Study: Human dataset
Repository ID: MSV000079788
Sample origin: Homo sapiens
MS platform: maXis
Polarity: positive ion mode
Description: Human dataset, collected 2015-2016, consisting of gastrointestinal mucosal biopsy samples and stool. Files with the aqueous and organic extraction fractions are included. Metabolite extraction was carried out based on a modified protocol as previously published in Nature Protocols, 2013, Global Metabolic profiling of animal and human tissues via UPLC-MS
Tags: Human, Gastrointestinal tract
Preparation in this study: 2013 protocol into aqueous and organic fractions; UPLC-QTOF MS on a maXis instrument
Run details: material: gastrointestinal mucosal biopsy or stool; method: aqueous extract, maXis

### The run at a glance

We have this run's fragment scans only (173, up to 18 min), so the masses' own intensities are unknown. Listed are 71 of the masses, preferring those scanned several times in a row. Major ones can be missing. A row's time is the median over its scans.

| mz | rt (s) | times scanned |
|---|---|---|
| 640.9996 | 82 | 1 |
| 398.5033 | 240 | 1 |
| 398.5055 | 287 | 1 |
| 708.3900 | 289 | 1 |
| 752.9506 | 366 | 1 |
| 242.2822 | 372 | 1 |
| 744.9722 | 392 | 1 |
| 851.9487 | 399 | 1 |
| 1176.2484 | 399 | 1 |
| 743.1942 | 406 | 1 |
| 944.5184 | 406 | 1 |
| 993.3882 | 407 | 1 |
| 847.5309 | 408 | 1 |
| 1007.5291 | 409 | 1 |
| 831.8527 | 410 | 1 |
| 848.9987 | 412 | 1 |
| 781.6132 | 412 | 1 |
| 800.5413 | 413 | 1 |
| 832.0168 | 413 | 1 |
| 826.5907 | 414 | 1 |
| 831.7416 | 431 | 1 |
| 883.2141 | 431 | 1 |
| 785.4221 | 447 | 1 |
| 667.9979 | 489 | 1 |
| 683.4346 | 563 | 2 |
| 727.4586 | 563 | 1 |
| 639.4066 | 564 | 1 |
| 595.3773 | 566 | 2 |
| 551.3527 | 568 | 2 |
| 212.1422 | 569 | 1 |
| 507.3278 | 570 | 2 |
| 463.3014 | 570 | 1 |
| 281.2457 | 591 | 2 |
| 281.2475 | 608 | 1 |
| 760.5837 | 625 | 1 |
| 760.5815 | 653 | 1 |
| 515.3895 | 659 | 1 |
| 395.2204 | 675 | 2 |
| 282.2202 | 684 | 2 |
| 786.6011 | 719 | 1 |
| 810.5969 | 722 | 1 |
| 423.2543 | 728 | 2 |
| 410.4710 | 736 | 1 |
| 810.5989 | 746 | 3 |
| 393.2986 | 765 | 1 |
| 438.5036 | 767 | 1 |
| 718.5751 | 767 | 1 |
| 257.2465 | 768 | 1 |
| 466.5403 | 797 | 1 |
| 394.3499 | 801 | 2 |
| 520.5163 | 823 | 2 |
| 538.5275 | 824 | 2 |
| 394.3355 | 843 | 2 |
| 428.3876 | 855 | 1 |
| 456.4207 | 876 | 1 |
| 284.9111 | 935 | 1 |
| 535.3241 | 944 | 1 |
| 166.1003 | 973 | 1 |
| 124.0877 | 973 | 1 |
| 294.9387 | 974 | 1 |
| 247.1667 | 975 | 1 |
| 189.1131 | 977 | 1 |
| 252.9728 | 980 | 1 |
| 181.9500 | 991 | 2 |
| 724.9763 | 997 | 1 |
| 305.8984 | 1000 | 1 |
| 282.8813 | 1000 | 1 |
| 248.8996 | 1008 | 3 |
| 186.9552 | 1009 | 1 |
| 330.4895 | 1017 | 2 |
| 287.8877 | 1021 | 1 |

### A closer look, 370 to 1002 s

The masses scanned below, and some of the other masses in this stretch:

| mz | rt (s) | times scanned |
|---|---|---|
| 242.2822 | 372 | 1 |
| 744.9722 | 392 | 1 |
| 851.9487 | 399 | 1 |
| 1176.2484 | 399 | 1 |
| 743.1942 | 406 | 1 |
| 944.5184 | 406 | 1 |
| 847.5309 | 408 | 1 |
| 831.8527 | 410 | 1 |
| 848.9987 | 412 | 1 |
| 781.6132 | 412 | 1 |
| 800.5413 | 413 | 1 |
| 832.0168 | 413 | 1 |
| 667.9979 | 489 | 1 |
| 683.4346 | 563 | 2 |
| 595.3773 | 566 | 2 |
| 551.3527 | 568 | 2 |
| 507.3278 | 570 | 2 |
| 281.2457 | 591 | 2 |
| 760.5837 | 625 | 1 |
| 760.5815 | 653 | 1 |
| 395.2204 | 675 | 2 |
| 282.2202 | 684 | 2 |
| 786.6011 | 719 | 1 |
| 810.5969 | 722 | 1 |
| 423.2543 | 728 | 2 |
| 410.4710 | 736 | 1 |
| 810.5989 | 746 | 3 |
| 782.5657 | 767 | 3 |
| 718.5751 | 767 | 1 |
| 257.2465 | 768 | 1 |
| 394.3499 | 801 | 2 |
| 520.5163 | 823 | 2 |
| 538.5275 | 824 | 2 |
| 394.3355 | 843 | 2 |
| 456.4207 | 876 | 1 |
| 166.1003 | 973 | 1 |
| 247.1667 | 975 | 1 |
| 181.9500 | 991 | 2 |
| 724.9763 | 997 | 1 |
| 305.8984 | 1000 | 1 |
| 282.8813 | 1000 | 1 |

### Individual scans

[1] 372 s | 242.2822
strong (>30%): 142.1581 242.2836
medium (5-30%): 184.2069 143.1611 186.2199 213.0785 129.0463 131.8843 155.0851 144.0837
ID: [M]+ of C16H36N; best candidate, uncertain: Tetrabutylammonium, CCCC[N+](CCCC)(CCCC)CCCC.
Ranked candidates for C16H36N [M]+: Tetrabutylammonium, CCCC[N+](CCCC)(CCCC)CCCC, p=0.61; something else, p=0.39
Fragment ions: 242.2836 precursor; 186.2199 C12H28N+ (C4H8 lost); 184.2069 C12H26N+ (C4H10 lost); 142.1581 C9H20N+

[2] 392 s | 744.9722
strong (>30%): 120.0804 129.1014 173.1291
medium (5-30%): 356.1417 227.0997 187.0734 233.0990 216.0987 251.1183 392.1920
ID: Fragments with one fitting formula: 120.0804 C8H10N+. Commonly read as 120.0804 (phenylalanine immonium), though other structures fit.

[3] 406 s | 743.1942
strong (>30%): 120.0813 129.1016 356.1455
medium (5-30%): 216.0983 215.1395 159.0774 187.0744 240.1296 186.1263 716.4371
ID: Fragments with one fitting formula: 120.0813 C8H10N+. Commonly read as 120.0813 (phenylalanine immonium), though other structures fit.

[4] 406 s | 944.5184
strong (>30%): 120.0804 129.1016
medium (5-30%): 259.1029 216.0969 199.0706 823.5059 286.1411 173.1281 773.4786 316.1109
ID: Fragments with one fitting formula: 120.0804 C8H10N+. Commonly read as 120.0804 (phenylalanine immonium), though other structures fit.

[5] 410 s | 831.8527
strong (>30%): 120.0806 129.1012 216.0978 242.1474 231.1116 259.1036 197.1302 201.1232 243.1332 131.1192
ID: Fragments with one fitting formula: 120.0806 C8H10N+. Commonly read as 120.0806 (phenylalanine immonium), though other structures fit.

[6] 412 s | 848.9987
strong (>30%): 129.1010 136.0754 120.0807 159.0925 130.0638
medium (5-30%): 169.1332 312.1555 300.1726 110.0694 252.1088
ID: Fragments with one fitting formula: 120.0807 C8H10N+. Commonly read as 120.0807 (phenylalanine immonium), though other structures fit.

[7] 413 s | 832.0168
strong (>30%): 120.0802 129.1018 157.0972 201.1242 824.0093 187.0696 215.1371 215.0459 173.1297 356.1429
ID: Fragments with one fitting formula: 120.0802 C8H10N+. Commonly read as 120.0802 (phenylalanine immonium), though other structures fit.

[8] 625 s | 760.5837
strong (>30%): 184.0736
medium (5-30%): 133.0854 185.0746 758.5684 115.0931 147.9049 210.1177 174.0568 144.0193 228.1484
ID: [M+H]+ of PC 34:1, C42H82NO8P (rule-based lipid annotation).

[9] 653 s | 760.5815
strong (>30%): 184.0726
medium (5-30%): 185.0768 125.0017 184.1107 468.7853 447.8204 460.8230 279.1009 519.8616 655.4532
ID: PC 34:1, C42H82NO8P, [M+H]+; phosphatidylcholine by its class-specific fragments. Sum composition; the individual chains are not resolved.
Fragment ions: 184.0726 C5H15NO4P+

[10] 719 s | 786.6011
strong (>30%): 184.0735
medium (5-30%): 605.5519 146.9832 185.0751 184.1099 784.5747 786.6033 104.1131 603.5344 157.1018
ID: The ion is C44H85NO8P+.
Fragment ions: 786.6033 precursor; 603.5344 C39H71O4+; 184.1099 C6H19NO3P+; 184.0735 C5H15NO4P+; 157.1018 C12H13+; 146.9832 C4H4O4P+

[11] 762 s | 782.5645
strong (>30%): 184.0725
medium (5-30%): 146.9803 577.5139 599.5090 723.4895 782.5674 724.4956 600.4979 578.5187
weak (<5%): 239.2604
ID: The ion is C42H82NNaO8P+.
Fragment ions: 782.5674 precursor; 723.4895 C39H73NaO8P+ (C3H9N lost); 600.4979 C36H67NNaO4+; 599.5090 C34H73NaO4P+; 146.9803 C2H5NaO4P+

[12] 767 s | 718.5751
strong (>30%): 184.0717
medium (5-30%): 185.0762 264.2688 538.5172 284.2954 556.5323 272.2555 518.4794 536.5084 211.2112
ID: Lipid: PC O-32:1 (C40H80NO7P, [M+H]+).
Fragment ions: 538.5172 C34H68NO3+; 284.2954 C18H38NO+; 272.2555 C16H34NO2+; 264.2688 C18H34N+; 184.0717 C5H15NO4P+

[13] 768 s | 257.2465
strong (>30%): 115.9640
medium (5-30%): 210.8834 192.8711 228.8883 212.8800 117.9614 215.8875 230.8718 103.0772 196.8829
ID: No confident match or formula.

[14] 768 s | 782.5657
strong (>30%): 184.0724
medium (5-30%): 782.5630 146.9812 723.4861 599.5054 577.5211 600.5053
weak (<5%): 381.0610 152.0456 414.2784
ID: The ion is C42H82NNaO8P+.
Fragment ions: 782.5630 precursor; 723.4861 C39H73NaO8P+ (C3H9N lost); 599.5054 C39H67O4+; 146.9812 C2H5NaO4P+

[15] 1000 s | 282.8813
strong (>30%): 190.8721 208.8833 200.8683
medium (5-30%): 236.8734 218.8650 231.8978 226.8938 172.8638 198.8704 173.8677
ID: Likely inorganic or metal-containing ion. A better scan would help confirm this.

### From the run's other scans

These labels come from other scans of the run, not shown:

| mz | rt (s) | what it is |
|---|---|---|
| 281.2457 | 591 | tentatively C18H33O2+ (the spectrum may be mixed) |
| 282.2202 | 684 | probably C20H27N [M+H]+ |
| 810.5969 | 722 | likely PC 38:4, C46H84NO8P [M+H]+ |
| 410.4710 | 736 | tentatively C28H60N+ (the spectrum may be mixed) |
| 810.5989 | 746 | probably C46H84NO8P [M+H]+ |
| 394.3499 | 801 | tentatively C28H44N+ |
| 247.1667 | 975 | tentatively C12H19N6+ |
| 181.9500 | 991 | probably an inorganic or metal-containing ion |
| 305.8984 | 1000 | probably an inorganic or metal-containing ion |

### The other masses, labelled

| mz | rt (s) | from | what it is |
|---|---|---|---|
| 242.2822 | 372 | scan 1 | tentatively Tetrabutylammonium, C16H36N [M]+, usually a lab contaminant |
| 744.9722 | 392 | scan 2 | unlabelled |
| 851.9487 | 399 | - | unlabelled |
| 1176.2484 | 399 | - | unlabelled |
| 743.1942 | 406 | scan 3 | unlabelled |
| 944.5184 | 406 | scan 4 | unlabelled |
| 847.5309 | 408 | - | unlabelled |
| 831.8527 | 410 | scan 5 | unlabelled |
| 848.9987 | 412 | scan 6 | unlabelled |
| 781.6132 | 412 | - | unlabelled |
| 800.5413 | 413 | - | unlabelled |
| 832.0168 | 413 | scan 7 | unlabelled |
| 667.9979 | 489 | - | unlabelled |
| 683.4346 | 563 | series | likely a PEG-type polymer or detergent, one of a series 44.026 Da apart in neutral mass |
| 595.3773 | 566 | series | likely a PEG-type polymer or detergent, one of a series 44.026 Da apart in neutral mass |
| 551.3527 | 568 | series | likely a PEG-type polymer or detergent, one of a series 44.026 Da apart in neutral mass |
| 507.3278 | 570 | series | likely a PEG-type polymer or detergent, one of a series 44.026 Da apart in neutral mass |
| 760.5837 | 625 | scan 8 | PC 34:1, C42H82NO8P [M+H]+ |
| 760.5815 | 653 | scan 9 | PC 34:1, C42H82NO8P [M+H]+ |
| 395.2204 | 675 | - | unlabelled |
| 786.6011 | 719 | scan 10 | C44H85NO8P+ |
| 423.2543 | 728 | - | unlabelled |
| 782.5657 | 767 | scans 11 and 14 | C42H82NNaO8P+ |
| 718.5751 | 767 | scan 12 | PC O-32:1, C40H80NO7P [M+H]+ |
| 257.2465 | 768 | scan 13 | unlabelled |
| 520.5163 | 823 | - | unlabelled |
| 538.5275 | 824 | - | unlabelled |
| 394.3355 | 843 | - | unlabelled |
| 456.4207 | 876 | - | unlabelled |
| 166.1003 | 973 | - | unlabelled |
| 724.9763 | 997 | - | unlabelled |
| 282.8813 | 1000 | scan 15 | probably an inorganic or metal-containing ion |